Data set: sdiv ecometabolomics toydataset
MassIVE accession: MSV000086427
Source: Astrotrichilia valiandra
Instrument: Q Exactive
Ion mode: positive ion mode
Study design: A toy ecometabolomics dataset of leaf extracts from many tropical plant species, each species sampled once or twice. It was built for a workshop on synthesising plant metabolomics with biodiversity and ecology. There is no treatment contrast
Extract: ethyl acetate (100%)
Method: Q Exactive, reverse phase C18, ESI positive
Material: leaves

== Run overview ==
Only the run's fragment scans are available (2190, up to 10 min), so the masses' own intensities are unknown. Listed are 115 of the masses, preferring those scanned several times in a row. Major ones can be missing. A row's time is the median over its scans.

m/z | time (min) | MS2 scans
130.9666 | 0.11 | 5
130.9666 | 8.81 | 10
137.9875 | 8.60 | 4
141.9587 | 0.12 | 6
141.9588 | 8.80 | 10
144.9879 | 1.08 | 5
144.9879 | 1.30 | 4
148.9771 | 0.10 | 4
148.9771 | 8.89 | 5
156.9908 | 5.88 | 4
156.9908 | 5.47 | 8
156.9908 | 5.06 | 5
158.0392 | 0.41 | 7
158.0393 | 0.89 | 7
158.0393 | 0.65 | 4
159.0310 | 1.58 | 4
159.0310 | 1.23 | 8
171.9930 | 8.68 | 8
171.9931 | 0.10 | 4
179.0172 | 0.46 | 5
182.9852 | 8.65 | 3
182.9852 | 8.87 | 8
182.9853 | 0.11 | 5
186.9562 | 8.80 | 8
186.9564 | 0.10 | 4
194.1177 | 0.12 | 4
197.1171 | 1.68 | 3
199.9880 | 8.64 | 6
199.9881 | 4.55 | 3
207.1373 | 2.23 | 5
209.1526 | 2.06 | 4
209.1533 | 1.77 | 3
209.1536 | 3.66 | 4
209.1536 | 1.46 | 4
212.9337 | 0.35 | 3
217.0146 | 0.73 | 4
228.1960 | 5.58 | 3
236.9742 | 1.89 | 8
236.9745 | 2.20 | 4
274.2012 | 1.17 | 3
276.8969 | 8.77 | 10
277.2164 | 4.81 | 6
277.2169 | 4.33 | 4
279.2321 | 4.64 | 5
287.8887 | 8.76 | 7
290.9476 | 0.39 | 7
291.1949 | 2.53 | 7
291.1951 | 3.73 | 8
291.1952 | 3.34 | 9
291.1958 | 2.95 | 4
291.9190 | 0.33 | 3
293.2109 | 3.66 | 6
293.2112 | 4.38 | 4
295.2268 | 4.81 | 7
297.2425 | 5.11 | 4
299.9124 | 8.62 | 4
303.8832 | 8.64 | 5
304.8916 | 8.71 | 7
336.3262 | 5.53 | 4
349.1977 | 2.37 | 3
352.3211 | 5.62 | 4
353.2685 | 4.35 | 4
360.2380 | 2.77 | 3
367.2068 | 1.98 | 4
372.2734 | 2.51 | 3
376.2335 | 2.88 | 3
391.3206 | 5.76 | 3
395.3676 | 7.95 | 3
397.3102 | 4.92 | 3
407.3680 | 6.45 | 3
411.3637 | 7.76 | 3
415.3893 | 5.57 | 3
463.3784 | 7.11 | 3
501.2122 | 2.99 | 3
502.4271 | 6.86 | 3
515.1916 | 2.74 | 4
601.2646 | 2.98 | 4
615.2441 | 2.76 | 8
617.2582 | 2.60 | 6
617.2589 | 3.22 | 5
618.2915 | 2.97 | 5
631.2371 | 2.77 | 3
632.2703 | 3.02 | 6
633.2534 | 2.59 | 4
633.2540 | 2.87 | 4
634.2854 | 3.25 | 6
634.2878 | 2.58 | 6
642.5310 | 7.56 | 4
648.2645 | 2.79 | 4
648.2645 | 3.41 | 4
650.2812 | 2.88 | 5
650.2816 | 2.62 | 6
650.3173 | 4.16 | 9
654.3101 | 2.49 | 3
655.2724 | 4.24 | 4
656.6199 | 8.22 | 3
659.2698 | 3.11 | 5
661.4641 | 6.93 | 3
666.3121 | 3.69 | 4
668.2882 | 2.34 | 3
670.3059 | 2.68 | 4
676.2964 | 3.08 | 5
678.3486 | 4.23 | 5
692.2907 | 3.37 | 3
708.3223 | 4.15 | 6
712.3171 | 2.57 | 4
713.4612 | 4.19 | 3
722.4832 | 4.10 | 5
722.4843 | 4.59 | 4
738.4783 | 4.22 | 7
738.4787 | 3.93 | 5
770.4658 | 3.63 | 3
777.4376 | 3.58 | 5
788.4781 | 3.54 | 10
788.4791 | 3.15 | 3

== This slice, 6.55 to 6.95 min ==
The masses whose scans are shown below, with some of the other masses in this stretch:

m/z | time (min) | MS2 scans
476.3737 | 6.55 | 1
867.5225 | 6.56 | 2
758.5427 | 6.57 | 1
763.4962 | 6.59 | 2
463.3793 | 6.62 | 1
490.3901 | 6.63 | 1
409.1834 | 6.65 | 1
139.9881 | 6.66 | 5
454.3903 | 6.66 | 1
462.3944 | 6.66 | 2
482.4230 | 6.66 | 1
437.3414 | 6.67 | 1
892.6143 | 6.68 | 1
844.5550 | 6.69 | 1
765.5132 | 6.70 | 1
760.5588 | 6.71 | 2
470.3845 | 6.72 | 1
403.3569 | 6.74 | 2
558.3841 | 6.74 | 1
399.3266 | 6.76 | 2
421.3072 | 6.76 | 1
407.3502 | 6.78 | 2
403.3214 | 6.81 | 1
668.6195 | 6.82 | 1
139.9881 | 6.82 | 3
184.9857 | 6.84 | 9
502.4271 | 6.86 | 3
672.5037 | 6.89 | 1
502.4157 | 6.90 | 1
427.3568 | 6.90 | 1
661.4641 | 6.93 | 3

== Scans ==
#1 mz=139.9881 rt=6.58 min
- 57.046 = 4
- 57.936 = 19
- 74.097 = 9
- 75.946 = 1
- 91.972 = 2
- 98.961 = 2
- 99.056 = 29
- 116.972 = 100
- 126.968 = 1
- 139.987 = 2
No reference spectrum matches. No confident formula.

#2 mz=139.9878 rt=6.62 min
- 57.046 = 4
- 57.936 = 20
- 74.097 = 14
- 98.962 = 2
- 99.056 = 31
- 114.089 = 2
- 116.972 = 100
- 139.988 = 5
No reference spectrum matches. No confident formula.

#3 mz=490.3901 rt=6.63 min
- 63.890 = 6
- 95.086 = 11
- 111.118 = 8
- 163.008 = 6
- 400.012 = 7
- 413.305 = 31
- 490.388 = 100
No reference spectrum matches. Candidate ion formulas, none certain: C30H52NO4+ 0.39. Fragments with one fitting formula: 111.118 C8H15+, 95.086 C7H11+.

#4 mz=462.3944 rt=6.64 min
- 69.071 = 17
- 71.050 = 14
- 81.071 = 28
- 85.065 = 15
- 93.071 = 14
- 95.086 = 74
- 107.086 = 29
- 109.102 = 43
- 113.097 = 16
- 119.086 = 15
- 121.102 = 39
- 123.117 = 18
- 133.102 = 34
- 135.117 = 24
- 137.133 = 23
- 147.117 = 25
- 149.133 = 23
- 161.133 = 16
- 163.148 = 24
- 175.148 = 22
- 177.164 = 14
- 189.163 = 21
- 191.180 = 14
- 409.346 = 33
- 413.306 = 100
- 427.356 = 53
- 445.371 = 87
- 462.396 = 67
Ion C29H52NO3+, likely [M+NH4]+ of C29H48O3; structure open.
Peak formulas, by exact mass:
- 69.071 C5H9+
- 71.050 C4H7O+
- 81.071 C6H9+
- 85.065 C5H9O+
- 93.071 C7H9+
- 95.086 C7H11+
- 107.086 C8H11+
- 109.102 C8H13+
- 113.097 C7H13O+
- 119.086 C9H11+
- 121.102 C9H13+
- 123.117 C9H15+
- 133.102 C10H13+
- 135.117 C10H15+
- 137.133 C10H17+
- 147.117 C11H15+
- 149.133 C11H17+
- 161.133 C12H17+
- 163.148 C12H19+
- 175.148 C13H19+
- 177.164 C13H21+
- 189.163 C14H21+
- 191.180 C14H23+
- 409.346 C29H45O+ (2 H2O + NH3 lost)
- 462.396 precursor

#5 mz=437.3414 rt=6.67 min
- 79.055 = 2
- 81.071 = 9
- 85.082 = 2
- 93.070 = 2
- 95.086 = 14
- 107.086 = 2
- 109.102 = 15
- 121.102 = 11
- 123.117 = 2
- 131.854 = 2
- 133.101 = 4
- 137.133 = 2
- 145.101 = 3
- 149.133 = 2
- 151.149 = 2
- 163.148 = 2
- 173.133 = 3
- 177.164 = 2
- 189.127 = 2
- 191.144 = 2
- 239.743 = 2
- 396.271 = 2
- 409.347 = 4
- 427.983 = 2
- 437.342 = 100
Ion formula C30H45O2+; adduct and structure open.
Peak formulas, by exact mass:
- 79.055 C6H7+
- 81.071 C6H9+
- 93.070 C7H9+
- 95.086 C7H11+
- 107.086 C8H11+
- 109.102 C8H13+
- 121.102 C9H13+
- 123.117 C9H15+
- 133.101 C10H13+
- 137.133 C10H17+
- 145.101 C11H13+
- 149.133 C11H17+
- 151.149 C11H19+
- 163.148 C12H19+
- 173.133 C13H17+
- 177.164 C13H21+
- 189.127 C13H17O+
- 191.144 C13H19O+
- 409.347 C29H45O+ (CO lost)
- 437.342 precursor
Candidates, with the chance of each:
- Betulonic acid, C=C(C)C1CCC2(C(=O)O)CCC3(C)C(CCC4C5(C)CCC(=O)C(C)(C)C5CCC43C)C12 as [M+H-H2O]+, p=7%
- CC1(C)CCC2(C)CCC3(C)C(C(=O)C=C4C5(C)C=CC(=O)C(C)(C)C5CCC43C)C2C1 as [M+H]+, p=5%
- Moronic acid, CC1(C)C=C2C3CCC4C5(C)CCC(=O)C(C)(C)C5CCC4(C)C3(C)CCC2(C(=O)O)CC1 as [M+H-H2O]+, p=3%
- other, p=85%

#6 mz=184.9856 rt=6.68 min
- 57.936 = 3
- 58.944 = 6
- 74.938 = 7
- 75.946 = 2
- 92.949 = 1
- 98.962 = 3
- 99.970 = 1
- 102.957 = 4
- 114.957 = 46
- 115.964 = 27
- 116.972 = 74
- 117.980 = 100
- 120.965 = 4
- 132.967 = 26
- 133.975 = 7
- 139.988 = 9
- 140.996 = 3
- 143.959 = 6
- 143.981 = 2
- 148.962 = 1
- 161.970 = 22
Reads as inorganic or metal-containing ion.

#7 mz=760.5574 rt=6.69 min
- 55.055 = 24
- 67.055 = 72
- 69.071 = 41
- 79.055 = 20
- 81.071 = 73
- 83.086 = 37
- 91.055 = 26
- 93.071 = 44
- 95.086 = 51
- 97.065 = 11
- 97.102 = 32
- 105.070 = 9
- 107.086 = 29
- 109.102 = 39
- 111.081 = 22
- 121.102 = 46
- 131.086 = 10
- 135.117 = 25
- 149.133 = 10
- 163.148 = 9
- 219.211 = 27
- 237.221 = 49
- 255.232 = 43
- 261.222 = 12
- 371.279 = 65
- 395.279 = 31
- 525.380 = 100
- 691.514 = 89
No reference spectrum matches. No confident formula. Fragments with one fitting formula: 163.148 C12H19+, 149.133 C11H17+, 135.117 C10H15+, 131.086 C10H11+, 121.102 C9H13+, 111.081 C7H11O+, 109.102 C8H13+, 107.086 C8H11+, 105.070 C8H9+, 97.102 C7H13+, 97.065 C6H9O+, 95.086 C7H11+, 93.071 C7H9+, 91.055 C7H7+, 83.086 C6H11+, 81.071 C6H9+, 79.055 C6H7+, 69.071 C5H9+, 67.055 C5H7+, 55.055 C4H7+.

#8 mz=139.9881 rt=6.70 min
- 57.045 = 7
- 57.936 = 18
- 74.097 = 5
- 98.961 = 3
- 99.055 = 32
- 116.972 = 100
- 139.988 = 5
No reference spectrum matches. No confident formula.

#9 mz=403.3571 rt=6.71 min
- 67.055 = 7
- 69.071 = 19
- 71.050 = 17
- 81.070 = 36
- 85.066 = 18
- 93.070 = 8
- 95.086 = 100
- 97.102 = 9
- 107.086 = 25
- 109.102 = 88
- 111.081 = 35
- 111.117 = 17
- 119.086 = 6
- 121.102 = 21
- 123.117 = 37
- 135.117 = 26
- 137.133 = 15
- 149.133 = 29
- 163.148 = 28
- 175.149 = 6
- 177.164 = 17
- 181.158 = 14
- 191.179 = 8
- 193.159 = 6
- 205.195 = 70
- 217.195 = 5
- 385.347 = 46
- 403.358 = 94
Ion formula C27H47O2+; adduct and structure open.
Peak formulas, by exact mass:
- 67.055 C5H7+
- 69.071 C5H9+
- 71.050 C4H7O+
- 81.070 C6H9+
- 85.066 C5H9O+
- 93.070 C7H9+
- 95.086 C7H11+
- 97.102 C7H13+
- 107.086 C8H11+
- 109.102 C8H13+
- 111.081 C7H11O+
- 111.117 C8H15+
- 119.086 C9H11+
- 121.102 C9H13+
- 123.117 C9H15+
- 135.117 C10H15+
- 137.133 C10H17+
- 149.133 C11H17+
- 163.148 C12H19+
- 175.149 C13H19+
- 177.164 C13H21+
- 181.158 C12H21O+
- 191.179 C14H23+
- 193.159 C13H21O+
- 205.195 C15H25+ (C12H22O2 lost)
- 217.195 C16H25+ (C11H22O2 lost)
- 385.347 C27H45O+ (H2O lost)
- 403.358 precursor

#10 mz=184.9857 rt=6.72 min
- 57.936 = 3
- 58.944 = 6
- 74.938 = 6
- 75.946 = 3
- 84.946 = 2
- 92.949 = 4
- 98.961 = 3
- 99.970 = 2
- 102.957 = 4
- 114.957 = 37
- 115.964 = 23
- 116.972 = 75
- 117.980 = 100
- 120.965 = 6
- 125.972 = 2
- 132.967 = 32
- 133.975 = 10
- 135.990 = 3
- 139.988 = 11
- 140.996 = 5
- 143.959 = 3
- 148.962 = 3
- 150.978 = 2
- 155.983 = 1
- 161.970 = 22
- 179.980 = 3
Reads as inorganic or metal-containing ion.

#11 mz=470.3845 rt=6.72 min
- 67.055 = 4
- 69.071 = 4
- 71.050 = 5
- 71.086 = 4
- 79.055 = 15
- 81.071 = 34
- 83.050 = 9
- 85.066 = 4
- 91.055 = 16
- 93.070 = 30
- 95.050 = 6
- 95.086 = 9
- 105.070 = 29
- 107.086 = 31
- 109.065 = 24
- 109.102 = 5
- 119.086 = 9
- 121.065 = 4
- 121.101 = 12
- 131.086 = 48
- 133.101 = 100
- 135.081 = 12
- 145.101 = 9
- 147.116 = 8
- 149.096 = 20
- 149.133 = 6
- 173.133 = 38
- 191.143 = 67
The ion is best explained as C27H52NO5+.
Peak formulas, by exact mass:
- 69.071 C5H9+
- 71.050 C4H7O+
- 71.086 C5H11+
- 79.055 C6H7+
- 81.071 C6H9+
- 83.050 C5H7O+
- 85.066 C5H9O+
- 91.055 C7H7+
- 93.070 C7H9+
- 95.050 C6H7O+
- 95.086 C7H11+
- 105.070 C8H9+
- 107.086 C8H11+
- 109.065 C7H9O+
- 109.102 C8H13+
- 119.086 C9H11+
- 121.101 C9H13+
- 131.086 C10H11+
- 133.101 C10H13+
- 135.081 C9H11O+
- 145.101 C11H13+
- 149.096 C10H13O+
- 149.133 C11H17+
- 173.133 C13H17+
- 191.143 C13H19O+

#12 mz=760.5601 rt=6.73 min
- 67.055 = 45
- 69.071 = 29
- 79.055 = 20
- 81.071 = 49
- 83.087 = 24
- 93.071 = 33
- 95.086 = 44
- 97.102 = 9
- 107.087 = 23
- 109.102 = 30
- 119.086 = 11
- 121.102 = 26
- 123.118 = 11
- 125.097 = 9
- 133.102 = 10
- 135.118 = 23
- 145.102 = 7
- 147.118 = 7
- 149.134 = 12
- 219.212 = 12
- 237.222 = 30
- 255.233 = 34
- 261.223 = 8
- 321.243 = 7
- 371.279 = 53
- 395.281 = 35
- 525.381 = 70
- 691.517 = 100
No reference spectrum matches. No confident formula. Fragments with one fitting formula: 149.134 C11H17+, 145.102 C11H13+, 135.118 C10H15+, 133.102 C10H13+, 125.097 C8H13O+, 123.118 C9H15+, 121.102 C9H13+, 119.086 C9H11+, 109.102 C8H13+, 97.102 C7H13+, 95.086 C7H11+, 93.071 C7H9+, 79.055 C6H7+, 69.071 C5H9+.

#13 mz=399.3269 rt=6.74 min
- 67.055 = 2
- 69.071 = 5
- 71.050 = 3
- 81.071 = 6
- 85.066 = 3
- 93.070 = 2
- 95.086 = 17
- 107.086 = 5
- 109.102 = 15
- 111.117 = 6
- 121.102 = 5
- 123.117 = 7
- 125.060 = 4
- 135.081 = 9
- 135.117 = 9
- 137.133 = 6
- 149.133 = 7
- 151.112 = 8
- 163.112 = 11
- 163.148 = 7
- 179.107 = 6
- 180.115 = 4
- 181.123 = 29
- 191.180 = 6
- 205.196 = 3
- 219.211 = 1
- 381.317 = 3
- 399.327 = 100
Ion formula probably C27H43O2+.
Peak formulas, by exact mass:
- 67.055 C5H7+
- 69.071 C5H9+
- 71.050 C4H7O+
- 81.071 C6H9+
- 85.066 C5H9O+
- 93.070 C7H9+
- 95.086 C7H11+
- 107.086 C8H11+
- 109.102 C8H13+
- 111.117 C8H15+
- 121.102 C9H13+
- 123.117 C9H15+
- 125.060 C7H9O2+
- 135.081 C9H11O+
- 135.117 C10H15+
- 137.133 C10H17+
- 149.133 C11H17+
- 151.112 C10H15O+
- 163.112 C11H15O+
- 163.148 C12H19+
- 179.107 C11H15O2+
- 180.115 C11H16O2+•
- 181.123 C11H17O2+
- 191.180 C14H23+
- 205.196 C15H25+ (C12H18O2 lost)
- 219.211 C16H27+ (C11H16O2 lost)
- 381.317 C27H41O+ (H2O lost)
- 399.327 precursor

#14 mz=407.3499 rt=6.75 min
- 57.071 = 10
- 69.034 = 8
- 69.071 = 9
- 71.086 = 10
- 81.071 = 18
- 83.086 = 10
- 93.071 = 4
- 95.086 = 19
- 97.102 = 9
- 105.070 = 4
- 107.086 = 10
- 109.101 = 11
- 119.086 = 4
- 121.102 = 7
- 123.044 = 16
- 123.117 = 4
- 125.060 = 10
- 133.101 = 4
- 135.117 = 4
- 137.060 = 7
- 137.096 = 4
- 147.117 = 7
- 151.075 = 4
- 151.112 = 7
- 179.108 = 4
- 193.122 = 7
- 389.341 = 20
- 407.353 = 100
Ion formula C26H47O3+; adduct and structure open.
Peak formulas, by exact mass:
- 57.071 C4H9+
- 69.034 C4H5O+
- 69.071 C5H9+
- 71.086 C5H11+
- 81.071 C6H9+
- 83.086 C6H11+
- 93.071 C7H9+
- 95.086 C7H11+
- 97.102 C7H13+
- 105.070 C8H9+
- 107.086 C8H11+
- 109.101 C8H13+
- 119.086 C9H11+
- 121.102 C9H13+
- 123.044 C7H7O2+
- 123.117 C9H15+
- 125.060 C7H9O2+
- 133.101 C10H13+
- 135.117 C10H15+
- 137.060 C8H9O2+
- 137.096 C9H13O+
- 147.117 C11H15+
- 151.075 C9H11O2+
- 151.112 C10H15O+
- 179.108 C11H15O2+
- 193.122 C12H17O2+
- 407.353 precursor

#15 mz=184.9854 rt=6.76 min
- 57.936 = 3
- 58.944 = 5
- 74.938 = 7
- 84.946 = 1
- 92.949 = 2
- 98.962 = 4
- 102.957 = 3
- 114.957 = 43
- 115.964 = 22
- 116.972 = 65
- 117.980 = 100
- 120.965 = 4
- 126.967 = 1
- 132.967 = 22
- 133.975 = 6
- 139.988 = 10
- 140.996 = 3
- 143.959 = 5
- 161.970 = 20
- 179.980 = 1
Reads as inorganic or metal-containing ion.

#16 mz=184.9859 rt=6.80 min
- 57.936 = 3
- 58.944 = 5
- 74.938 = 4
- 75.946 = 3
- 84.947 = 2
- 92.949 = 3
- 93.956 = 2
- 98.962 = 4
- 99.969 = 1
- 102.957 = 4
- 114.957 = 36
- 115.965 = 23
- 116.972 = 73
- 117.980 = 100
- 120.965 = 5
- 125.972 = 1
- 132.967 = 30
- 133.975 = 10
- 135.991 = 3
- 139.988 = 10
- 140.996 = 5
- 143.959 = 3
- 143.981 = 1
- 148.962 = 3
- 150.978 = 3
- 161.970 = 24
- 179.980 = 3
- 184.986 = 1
Reads as inorganic or metal-containing ion.

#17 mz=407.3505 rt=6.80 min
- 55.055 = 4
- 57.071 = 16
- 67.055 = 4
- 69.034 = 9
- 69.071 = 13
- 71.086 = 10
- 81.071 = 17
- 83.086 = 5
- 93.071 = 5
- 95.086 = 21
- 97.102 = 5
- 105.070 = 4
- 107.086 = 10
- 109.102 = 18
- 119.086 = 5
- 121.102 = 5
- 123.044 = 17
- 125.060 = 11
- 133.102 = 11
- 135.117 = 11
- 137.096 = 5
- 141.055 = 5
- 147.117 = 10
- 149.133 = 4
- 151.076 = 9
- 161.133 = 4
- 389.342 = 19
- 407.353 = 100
Ion formula C26H47O3+; adduct and structure open.
Peak formulas, by exact mass:
- 55.055 C4H7+
- 57.071 C4H9+
- 67.055 C5H7+
- 69.034 C4H5O+
- 69.071 C5H9+
- 71.086 C5H11+
- 81.071 C6H9+
- 83.086 C6H11+
- 93.071 C7H9+
- 95.086 C7H11+
- 97.102 C7H13+
- 105.070 C8H9+
- 107.086 C8H11+
- 109.102 C8H13+
- 119.086 C9H11+
- 121.102 C9H13+
- 123.044 C7H7O2+
- 125.060 C7H9O2+
- 133.102 C10H13+
- 135.117 C10H15+
- 137.096 C9H13O+
- 141.055 C7H9O3+
- 147.117 C11H15+
- 149.133 C11H17+
- 151.076 C9H11O2+
- 161.133 C12H17+
- 389.342 C26H45O2+ (H2O lost)
- 407.353 precursor

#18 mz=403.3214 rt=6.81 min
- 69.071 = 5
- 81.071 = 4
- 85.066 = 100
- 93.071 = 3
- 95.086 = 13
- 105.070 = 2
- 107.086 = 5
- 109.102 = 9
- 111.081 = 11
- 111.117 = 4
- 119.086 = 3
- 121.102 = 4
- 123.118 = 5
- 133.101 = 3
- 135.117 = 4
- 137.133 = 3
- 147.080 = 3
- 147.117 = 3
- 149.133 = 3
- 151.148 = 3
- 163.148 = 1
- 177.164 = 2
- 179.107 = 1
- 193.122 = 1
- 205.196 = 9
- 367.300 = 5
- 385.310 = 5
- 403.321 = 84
Level 4: C26H43O3+.
Peak formulas, by exact mass:
- 69.071 C5H9+
- 81.071 C6H9+
- 85.066 C5H9O+
- 95.086 C7H11+
- 107.086 C8H11+
- 109.102 C8H13+
- 111.081 C7H11O+
- 123.118 C9H15+
- 205.196 C15H25+ (C11H18O3 lost)
- 367.300 C26H39O+ (2 H2O lost)
- 385.310 C26H41O2+ (H2O lost)
- 403.321 precursor

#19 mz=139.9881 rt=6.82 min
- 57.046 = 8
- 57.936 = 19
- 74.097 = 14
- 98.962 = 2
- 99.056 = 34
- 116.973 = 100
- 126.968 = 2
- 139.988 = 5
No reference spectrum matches. No confident formula.

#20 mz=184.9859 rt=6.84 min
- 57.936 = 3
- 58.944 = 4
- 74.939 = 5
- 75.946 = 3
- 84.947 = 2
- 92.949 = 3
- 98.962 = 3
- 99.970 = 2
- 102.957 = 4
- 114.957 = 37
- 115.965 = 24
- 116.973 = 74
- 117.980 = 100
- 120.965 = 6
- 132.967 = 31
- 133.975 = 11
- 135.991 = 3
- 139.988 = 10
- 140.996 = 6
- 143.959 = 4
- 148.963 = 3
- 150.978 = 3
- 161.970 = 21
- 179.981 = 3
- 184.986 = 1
Reads as inorganic or metal-containing ion.

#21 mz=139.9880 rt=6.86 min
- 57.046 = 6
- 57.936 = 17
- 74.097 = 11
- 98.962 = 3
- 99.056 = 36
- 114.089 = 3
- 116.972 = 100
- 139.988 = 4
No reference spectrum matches. No confident formula.

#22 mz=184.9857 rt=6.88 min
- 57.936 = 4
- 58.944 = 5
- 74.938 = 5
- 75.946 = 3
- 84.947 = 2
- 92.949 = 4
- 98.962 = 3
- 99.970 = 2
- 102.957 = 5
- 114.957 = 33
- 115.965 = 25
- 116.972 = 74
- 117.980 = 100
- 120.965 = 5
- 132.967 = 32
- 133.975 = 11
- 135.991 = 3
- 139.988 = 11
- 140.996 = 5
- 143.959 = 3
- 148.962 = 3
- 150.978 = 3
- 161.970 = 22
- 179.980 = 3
Reads as inorganic or metal-containing ion.

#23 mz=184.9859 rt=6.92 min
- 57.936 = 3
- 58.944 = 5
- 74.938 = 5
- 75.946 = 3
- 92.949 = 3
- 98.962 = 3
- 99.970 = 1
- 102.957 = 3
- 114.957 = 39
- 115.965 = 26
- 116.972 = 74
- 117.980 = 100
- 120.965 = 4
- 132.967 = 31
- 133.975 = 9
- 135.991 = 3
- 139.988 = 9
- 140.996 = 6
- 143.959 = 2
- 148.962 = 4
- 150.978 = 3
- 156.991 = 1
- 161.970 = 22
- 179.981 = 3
Reads as inorganic or metal-containing ion.

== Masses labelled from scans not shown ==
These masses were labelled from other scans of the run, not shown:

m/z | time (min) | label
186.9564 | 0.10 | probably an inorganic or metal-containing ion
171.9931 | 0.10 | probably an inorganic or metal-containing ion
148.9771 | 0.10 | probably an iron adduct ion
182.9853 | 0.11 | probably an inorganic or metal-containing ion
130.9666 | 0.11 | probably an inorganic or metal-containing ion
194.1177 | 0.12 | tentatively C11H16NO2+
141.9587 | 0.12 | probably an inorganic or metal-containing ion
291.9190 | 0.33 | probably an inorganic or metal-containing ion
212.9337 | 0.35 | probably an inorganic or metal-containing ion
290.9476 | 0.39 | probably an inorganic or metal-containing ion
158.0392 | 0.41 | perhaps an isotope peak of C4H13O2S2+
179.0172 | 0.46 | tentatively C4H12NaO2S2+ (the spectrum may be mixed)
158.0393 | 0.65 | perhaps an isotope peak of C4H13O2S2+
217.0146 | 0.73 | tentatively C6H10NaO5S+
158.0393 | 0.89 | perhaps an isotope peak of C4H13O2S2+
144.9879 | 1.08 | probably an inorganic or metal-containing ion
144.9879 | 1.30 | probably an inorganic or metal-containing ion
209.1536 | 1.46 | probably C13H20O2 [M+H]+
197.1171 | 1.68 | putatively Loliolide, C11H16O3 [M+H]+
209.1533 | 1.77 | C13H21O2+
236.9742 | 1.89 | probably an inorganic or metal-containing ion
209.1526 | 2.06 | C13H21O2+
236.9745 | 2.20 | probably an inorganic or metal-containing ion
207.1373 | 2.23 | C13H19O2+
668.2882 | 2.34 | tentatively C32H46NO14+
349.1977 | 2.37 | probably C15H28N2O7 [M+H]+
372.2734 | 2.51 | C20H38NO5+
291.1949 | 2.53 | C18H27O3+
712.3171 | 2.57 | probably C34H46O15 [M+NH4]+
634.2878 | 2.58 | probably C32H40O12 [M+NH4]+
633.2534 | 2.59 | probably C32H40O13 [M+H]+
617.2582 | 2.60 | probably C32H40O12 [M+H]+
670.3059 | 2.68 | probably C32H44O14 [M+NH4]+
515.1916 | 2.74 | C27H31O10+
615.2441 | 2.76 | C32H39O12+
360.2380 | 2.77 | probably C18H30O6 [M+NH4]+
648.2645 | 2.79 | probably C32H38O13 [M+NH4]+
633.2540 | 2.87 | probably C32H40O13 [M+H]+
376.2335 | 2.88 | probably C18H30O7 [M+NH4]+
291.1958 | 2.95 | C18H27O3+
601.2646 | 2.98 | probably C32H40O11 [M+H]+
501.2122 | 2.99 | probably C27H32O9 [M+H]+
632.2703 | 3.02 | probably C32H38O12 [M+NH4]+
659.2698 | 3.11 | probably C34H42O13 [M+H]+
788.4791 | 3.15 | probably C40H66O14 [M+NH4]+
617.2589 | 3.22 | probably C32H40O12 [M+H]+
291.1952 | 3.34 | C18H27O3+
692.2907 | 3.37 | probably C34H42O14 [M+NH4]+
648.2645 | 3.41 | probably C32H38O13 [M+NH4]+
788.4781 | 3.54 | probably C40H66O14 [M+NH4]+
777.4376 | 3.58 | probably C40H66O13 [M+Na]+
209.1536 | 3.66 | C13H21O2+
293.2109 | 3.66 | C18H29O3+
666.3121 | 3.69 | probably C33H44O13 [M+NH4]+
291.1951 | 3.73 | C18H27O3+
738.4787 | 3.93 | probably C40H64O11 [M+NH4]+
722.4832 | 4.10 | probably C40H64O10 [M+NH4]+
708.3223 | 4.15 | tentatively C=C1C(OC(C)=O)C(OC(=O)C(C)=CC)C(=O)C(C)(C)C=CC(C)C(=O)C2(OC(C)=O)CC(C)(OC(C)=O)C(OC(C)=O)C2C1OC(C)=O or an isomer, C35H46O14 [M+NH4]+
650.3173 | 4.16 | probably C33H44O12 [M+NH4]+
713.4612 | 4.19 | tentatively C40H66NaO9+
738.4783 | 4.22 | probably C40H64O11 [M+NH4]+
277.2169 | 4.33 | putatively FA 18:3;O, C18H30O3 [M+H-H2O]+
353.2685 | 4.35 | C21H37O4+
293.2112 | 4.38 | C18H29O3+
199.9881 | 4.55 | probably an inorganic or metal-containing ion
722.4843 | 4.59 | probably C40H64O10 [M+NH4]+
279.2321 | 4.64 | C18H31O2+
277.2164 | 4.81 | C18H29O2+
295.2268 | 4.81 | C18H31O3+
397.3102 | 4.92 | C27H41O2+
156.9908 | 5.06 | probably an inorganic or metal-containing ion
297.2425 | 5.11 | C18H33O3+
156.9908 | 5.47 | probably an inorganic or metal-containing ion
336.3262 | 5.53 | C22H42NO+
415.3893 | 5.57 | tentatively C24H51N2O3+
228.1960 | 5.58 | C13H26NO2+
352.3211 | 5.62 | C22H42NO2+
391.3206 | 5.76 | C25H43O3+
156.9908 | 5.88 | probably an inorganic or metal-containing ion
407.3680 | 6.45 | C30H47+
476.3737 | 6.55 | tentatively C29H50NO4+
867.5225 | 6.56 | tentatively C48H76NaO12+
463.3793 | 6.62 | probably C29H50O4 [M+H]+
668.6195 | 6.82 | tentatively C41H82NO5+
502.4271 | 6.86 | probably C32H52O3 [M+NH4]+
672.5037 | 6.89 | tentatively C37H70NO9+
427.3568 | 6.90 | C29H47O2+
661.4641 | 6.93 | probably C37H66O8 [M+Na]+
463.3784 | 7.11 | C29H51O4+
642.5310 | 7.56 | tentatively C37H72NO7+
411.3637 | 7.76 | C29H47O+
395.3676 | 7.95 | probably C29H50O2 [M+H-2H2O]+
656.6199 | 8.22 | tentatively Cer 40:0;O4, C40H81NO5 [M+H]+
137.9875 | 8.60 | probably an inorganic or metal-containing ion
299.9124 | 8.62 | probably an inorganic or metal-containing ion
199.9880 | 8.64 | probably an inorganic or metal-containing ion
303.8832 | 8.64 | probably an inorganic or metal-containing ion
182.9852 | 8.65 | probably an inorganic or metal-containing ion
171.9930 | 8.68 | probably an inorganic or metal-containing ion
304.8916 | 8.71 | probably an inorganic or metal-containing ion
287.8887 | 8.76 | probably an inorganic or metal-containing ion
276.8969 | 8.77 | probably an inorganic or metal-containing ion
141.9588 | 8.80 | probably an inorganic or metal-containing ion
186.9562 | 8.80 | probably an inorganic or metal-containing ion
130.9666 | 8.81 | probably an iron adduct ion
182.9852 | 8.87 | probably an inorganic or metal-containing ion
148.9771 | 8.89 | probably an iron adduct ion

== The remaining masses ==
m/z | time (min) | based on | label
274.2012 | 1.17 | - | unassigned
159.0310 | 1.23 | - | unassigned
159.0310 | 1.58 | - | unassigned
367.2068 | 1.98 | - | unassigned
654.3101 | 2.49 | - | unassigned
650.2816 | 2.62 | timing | probably [M+NH4]+ of the molecule that gives 633.2534 (C32H40O13)
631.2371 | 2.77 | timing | probably [M+H]+ of the molecule that gives 648.2645 (C32H38O13)
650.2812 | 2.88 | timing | probably [M+NH4]+ of the molecule that gives 633.2540 (C32H40O13)
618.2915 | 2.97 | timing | probably [M+NH4]+ of the molecule that gives 601.2646 (C32H40O11)
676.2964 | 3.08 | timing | probably [M+NH4]+ of the molecule that gives 659.2698 (C34H42O13)
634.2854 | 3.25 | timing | probably [M+NH4]+ of the molecule that gives 617.2589 (C32H40O12)
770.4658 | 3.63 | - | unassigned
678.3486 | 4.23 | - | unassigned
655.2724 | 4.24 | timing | probably [M+Na]+ of the molecule that gives 650.3173 (C33H44O12)
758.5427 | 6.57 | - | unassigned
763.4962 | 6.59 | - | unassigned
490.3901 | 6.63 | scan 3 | unassigned
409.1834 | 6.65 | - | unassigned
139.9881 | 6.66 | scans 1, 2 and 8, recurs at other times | unassigned (perhaps background, or a peak's tail)
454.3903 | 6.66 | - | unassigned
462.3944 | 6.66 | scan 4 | probably C29H48O3 [M+NH4]+
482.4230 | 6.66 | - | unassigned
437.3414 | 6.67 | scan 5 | C30H45O2+
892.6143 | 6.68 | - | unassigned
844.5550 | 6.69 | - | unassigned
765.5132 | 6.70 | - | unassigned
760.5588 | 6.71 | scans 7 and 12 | unassigned
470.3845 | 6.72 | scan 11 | C27H52NO5+
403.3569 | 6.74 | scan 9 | C27H47O2+
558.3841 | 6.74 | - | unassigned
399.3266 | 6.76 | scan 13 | tentatively C27H43O2+
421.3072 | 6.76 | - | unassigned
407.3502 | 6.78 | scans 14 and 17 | C26H47O3+
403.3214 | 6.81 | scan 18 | C26H43O3+
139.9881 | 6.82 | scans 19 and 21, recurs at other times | unassigned (perhaps background, or a peak's tail)
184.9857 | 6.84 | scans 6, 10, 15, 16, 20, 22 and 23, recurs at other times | probably an inorganic or metal-containing ion (perhaps background, or a peak's tail)
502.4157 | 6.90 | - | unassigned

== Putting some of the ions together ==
- At 2.59 min, 2 masses probably come from one molecule, C32H40O13: 633.2534 [M+H]+ and 650.2816 [M+NH4]+.
- At 2.79 min, 2 masses probably come from one molecule, C32H38O13: 648.2645 [M+NH4]+ and 631.2371 [M+H]+.
- At 2.87 min, 2 masses probably come from one molecule, C32H40O13: 633.2540 [M+H]+ and 650.2812 [M+NH4]+.
- At 2.98 min, 2 masses probably come from one molecule, C32H40O11: 601.2646 [M+H]+ and 618.2915 [M+NH4]+.
- At 3.11 min, 2 masses probably come from one molecule, C34H42O13: 659.2698 [M+H]+ and 676.2964 [M+NH4]+.
- At 3.22 min, 2 masses probably come from one molecule, C32H40O12: 617.2589 [M+H]+ and 634.2854 [M+NH4]+.
- At 4.16 min, 2 masses probably come from one molecule, C33H44O12: 650.3173 [M+NH4]+ and 655.2724 [M+Na]+.